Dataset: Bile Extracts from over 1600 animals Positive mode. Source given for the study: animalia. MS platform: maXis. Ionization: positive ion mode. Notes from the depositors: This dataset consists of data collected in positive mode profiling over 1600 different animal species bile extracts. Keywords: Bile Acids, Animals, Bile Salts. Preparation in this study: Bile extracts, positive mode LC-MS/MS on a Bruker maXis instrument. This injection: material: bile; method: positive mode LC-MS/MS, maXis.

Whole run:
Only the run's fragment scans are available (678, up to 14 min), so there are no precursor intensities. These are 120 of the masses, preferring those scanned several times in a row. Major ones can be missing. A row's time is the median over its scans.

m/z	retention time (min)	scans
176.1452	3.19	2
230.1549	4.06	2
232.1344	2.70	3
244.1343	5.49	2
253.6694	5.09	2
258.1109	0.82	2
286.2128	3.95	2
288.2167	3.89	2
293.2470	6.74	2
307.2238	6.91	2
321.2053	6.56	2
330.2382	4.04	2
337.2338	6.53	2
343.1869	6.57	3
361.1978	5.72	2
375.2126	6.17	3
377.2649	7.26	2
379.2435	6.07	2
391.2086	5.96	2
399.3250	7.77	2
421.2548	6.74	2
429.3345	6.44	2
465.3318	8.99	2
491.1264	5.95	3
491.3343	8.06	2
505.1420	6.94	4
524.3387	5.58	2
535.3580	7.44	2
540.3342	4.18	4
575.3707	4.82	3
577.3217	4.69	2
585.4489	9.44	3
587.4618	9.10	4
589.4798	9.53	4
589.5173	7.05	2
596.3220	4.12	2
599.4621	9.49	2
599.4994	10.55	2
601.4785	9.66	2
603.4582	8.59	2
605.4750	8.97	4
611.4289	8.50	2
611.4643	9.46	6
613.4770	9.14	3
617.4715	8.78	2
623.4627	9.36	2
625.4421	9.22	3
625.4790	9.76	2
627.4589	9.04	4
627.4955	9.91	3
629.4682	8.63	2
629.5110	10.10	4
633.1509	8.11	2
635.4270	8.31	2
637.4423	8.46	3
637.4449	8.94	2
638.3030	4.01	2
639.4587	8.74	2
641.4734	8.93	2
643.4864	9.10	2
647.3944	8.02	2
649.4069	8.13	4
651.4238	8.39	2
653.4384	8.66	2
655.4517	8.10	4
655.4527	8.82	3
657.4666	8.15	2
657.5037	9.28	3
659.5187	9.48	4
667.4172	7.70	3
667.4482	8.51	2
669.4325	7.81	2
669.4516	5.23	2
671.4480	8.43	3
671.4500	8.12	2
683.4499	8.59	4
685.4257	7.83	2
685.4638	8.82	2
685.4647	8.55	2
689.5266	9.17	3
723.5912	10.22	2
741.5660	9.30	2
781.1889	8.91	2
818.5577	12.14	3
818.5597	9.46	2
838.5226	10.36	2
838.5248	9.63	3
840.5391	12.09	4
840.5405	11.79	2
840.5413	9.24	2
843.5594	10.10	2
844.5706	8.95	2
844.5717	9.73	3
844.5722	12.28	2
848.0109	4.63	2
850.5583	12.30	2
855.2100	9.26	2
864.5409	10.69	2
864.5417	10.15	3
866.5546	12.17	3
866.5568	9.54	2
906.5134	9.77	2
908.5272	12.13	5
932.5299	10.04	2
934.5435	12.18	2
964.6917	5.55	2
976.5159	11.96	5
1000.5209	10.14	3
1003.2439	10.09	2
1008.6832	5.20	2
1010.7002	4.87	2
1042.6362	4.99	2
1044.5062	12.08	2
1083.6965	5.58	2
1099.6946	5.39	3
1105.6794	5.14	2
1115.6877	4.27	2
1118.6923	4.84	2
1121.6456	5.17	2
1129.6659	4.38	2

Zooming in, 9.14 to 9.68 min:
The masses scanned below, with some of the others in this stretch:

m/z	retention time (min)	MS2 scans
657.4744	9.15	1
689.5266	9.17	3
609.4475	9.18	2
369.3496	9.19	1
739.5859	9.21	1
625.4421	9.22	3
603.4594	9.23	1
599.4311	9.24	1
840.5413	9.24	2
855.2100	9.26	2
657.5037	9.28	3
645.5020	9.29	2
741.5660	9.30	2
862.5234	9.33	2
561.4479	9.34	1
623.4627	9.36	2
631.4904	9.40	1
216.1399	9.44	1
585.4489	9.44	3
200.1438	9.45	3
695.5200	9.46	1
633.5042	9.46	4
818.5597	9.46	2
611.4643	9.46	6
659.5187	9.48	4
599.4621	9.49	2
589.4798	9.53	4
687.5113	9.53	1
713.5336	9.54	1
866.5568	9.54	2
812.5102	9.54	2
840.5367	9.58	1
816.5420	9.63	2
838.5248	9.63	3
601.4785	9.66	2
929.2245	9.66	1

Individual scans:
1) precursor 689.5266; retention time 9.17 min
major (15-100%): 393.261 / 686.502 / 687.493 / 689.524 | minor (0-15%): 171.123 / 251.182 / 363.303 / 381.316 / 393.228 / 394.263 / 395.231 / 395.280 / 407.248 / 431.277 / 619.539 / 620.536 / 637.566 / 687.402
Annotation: Composition C40H74NaO7+; not identified further. This scan alone may not settle the call.

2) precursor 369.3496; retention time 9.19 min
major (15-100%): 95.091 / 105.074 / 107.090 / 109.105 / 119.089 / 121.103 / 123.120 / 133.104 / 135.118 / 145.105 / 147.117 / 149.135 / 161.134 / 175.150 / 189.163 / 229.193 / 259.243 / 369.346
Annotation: Composition C27H45+; not identified further. This scan alone may not settle the call. Some main peaks are unassigned, so the spectrum may be mixed.

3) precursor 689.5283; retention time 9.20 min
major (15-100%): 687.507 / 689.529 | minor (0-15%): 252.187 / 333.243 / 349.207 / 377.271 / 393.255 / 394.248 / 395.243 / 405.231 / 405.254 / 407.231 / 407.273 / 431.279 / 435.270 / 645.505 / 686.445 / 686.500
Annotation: Composition C40H74NaO7+; not identified further. This scan alone may not settle the call.

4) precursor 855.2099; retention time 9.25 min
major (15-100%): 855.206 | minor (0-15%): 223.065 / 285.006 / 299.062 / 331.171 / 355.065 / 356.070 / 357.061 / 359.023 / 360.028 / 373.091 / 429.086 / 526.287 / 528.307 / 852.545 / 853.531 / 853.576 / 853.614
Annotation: Ion formula probably C42H40NaO18+. This scan alone may not settle the call.
Peak assignments: 299.062: C9H15O11+; 855.206: C42H40NaO18+ precursor

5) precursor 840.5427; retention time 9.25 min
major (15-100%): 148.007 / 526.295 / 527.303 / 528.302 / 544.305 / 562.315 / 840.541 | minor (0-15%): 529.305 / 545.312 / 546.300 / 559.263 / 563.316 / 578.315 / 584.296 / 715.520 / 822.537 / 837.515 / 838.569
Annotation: Ion formula probably C47H80NNaO8P+.
Peak assignments: 526.295: C27H45NO7P+; 822.537: C47H78NNaO7P+ (H2O lost); 840.541: C47H80NNaO8P+ precursor

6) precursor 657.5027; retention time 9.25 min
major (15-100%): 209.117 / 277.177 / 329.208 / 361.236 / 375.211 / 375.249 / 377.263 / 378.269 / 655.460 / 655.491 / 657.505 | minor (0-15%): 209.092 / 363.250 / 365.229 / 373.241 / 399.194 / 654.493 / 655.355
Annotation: Likely formula C39H70O6 ([M+Na]+, ion C39H70NaO6+). This scan alone may not settle the call.
Peak assignments: 209.117: C12H17O3+; 375.211: C20H32NaO5+; 377.263: C21H38NaO4+; 657.505: C39H70NaO6+ precursor

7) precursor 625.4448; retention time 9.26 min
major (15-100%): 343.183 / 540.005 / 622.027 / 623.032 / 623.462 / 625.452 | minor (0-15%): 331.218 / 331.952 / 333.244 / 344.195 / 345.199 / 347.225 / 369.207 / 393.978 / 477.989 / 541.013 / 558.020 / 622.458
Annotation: Ion formula probably C39H61O6+. This spectrum alone may not be enough to confirm it. Some main peaks are unassigned, so the spectrum may be mixed.

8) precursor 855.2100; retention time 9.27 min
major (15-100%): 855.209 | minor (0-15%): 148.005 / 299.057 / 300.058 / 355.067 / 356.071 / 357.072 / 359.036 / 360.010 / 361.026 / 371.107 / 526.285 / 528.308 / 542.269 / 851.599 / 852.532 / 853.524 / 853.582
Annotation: Ion formula probably C42H40NaO18+. This scan alone may not settle the call.
Peak assignments: 355.067: C15H15O10+; 855.209: C42H40NaO18+ precursor

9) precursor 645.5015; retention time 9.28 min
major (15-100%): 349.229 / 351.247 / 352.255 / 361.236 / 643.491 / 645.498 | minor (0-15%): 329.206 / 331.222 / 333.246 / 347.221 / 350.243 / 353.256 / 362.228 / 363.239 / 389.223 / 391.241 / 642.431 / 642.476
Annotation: Formula candidates: C35H69N2O8+, score 0.12.

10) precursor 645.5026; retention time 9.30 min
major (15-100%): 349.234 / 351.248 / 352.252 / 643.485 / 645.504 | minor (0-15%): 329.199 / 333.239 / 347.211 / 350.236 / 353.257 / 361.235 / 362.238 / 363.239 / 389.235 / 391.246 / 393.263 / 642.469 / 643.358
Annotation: Ion formula probably C38H70NaO6+. This scan alone may not settle the call.
Peak assignments: 351.248: C19H36NaO4+; 361.235: C20H34NaO4+; 645.504: C38H70NaO6+ precursor

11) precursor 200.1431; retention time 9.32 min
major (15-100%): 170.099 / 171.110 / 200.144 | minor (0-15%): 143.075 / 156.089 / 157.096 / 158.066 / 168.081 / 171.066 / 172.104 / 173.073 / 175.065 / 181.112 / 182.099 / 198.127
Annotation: Composition C14H18N+; not identified further. This scan alone may not settle the call. Some main peaks are unassigned, so the spectrum may be mixed.

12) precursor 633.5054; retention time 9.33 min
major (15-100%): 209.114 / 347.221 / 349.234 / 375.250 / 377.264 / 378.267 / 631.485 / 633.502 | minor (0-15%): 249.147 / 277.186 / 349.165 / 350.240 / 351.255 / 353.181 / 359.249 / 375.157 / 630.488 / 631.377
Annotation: Ion formula probably C39H69O6+. This scan alone may not settle the call.

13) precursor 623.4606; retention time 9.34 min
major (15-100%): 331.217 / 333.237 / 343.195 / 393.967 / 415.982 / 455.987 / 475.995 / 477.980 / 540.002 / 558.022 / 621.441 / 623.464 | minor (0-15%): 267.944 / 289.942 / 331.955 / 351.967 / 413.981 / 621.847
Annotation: Ion formula probably C38H64NaO5+. Another ion of the same compound would help confirm this.

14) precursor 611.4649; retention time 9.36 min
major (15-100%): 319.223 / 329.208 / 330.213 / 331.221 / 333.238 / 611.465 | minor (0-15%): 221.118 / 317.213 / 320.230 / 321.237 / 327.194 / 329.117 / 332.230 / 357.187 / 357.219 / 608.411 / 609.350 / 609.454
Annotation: Likely formula C37H64O5 ([M+Na]+, ion C37H64NaO5+). This scan alone may not settle the call.
Peak assignments: 317.213: C20H29O3+; 321.237: C18H34NaO3+; 331.221: C19H32NaO3+; 333.238: C19H34NaO3+; 611.465: C37H64NaO5+ precursor

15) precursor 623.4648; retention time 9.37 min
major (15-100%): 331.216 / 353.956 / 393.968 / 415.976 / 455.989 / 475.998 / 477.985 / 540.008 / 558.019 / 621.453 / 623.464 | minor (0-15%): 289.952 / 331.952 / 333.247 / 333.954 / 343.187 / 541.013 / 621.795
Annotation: Ion formula probably C38H64NaO5+. Another ion of the same compound would help confirm this.

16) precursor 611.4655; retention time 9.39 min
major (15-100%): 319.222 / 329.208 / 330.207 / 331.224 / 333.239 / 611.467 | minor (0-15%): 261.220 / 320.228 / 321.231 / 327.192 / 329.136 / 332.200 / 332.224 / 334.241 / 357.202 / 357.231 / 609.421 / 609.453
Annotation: Ion formula probably C37H64NaO5+.
Peak assignments: 319.222: C18H32NaO3+; 327.192: C19H28NaO3+; 357.202: C20H30NaO4+; 611.467: C37H64NaO5+ precursor

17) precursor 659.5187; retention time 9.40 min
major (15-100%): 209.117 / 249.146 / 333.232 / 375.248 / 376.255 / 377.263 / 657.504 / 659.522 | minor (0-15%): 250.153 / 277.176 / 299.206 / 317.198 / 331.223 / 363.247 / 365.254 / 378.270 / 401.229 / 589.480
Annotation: Likely formula C39H72O6 ([M+Na]+, ion C39H72NaO6+). Likely class: Glycerolipids. This scan alone may not settle the call.
Peak assignments: 209.117: C12H17O3+; 277.176: C15H26NaO3+; 317.198: C16H29O6+; 331.223: C19H32NaO3+; 363.247: C20H36NaO4+; 375.248: C21H36NaO4+; 377.263: C21H38NaO4+; 659.522: C39H72NaO6+ precursor

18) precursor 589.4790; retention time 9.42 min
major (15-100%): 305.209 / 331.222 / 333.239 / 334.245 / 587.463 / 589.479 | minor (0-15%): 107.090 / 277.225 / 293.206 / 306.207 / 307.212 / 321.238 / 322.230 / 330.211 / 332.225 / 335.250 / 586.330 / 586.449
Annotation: Elutes with scan 14, and together they fit one molecule, C37H64O5, as [M+Na]+ there and [M+H]+ here. Without that clue: Ion formula probably C35H66NaO5+.
Peak assignments: 293.206: C16H30NaO3+; 321.238: C18H34NaO3+; 331.222: C19H32NaO3+; 333.239: C19H34NaO3+; 589.479: C35H66NaO5+ precursor

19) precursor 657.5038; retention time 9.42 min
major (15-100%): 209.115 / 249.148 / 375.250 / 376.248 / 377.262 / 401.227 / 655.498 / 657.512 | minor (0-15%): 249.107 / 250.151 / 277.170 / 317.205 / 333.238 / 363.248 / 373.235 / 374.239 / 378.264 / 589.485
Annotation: Ion formula probably C39H70NaO6+. This scan alone may not settle the call.
Peak assignments: 249.107: C12H18NaO4+; 317.205: C18H30NaO3+; 333.238: C19H34NaO3+; 363.248: C20H36NaO4+; 373.235: C21H34NaO4+; 377.262: C21H38NaO4+; 401.227: C22H34NaO5+; 657.512: C39H70NaO6+ precursor

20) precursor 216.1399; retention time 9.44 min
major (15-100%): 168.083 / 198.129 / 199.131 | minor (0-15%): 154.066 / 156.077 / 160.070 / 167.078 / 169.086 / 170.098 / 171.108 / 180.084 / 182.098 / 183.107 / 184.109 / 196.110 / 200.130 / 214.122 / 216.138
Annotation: Neutral losses: H2O to 198.129. Formula candidates: C11H22NOS+, score 0.77. Top candidate: [M+H]+ of C11H21NOS. Assuming C11H22NOS+: peaks explained: 198.129 C11H20NS+, 182.098 C10H16NS+, 168.083 C9H14NS+.

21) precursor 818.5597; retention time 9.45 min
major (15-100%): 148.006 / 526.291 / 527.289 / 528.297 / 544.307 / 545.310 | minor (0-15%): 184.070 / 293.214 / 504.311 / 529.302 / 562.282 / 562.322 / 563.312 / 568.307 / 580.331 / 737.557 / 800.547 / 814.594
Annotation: Ion formula probably C45H82NNaO8P+.
Peak assignments: 504.311: C25H47NO7P+; 544.307: C27H47NO8P+; 562.322: C29H50NNaO6P+; 563.312: C29H49NaO7P+; 580.331: C29H52NNaO7P+

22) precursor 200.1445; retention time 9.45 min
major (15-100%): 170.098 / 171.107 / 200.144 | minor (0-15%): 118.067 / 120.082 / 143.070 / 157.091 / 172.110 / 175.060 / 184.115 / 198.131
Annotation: Formula candidates: C11H22NS+, score 0.50. Top candidate: [M+H]+ of C11H21NS. Assuming C11H22NS+: peaks explained: 184.115 C10H18NS+, 170.098 C9H16NS+, 118.067 C5H12NS+.

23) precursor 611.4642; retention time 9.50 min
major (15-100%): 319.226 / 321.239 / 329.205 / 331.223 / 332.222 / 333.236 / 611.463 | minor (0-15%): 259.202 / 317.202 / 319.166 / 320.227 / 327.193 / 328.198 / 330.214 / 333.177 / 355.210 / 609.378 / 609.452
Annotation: Ion formula probably C39H63O5+. This scan alone may not settle the call.

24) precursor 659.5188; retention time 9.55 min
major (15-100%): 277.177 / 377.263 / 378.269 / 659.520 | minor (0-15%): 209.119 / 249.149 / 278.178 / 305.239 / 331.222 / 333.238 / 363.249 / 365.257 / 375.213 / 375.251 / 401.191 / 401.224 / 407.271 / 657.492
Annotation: Ion formula probably C39H72NaO6+.
Peak assignments: 209.119: C12H17O3+; 249.149: C15H21O3+; 333.238: C19H34NaO3+; 375.251: C21H36NaO4+; 377.263: C21H38NaO4+; 659.520: C39H72NaO6+ precursor
Chance of each structure for C39H72O6 [M+Na]+: 0.17 CCCCCCCCC=CCCCCCCCC(=O)OC(O)(OC(=O)CCCCCCCC=CCCCCCCCC)C(C)O; 0.03 CCCCCCCCC=CCCCCCCCC(=O)OC(O)C(C)(O)OC(=O)CCCCCCCC=CCCCCCCCC; 0.80 not listed

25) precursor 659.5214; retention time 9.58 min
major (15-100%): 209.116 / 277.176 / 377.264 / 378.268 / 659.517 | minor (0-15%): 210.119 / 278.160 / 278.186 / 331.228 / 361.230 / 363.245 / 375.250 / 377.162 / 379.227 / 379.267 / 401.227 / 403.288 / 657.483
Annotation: Ion formula probably C39H72NaO6+.
Peak assignments: 277.176: C15H26NaO3+; 375.250: C21H36NaO4+; 659.517: C39H72NaO6+ precursor
Chance of each structure for C39H72O6 [M+Na]+: 0.17 CCCCCCCCC=CCCCCCCCC(=O)OC(O)(OC(=O)CCCCCCCC=CCCCCCCCC)C(C)O; 0.03 CCCCCCCCC=CCCCCCCCC(=O)OC(O)C(C)(O)OC(=O)CCCCCCCC=CCCCCCCCC; 0.80 not listed

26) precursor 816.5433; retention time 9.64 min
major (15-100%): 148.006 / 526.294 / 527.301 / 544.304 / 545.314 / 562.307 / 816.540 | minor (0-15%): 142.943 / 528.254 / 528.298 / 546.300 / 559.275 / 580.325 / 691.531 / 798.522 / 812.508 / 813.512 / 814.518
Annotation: Ion formula probably C47H79NO8P+.
Peak assignments: 526.294: C27H45NO7P+; 544.304: C27H47NO8P+

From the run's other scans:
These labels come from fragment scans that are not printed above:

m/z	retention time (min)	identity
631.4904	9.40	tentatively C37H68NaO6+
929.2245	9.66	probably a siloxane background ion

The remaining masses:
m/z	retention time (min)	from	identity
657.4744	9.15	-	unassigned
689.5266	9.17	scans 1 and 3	probably C40H74NaO7+
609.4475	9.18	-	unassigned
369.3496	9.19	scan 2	probably C27H45+ (the spectrum may be mixed)
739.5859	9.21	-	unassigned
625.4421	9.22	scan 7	tentatively C39H61O6+ (the spectrum may be mixed)
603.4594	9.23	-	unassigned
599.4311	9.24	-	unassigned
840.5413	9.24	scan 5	tentatively C47H80NNaO8P+
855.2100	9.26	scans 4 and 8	tentatively C42H40NaO18+
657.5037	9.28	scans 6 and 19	probably C39H70O6 [M+Na]+
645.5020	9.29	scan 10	tentatively C38H70NaO6+
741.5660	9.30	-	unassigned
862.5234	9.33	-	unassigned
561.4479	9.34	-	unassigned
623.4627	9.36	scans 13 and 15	tentatively C38H64NaO5+
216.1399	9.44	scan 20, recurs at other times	unassigned (perhaps background, or a peak's tail)
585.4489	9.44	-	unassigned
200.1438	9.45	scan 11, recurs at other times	probably C14H18N+ (the spectrum may be mixed) (perhaps background, or a peak's tail)
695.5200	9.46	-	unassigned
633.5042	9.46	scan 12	tentatively C39H69O6+
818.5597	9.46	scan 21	tentatively C45H82NNaO8P+
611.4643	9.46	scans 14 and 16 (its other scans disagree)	probably C37H64O5 [M+Na]+
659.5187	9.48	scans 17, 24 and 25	probably C39H72O6 [M+Na]+
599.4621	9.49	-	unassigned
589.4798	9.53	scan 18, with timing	tentatively C35H66NaO5+, though it may just be [M+H]+ of the molecule that gives 611.4643 (C37H64O5)
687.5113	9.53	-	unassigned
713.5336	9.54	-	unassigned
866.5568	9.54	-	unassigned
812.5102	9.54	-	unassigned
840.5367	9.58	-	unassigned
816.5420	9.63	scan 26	tentatively C47H79NO8P+
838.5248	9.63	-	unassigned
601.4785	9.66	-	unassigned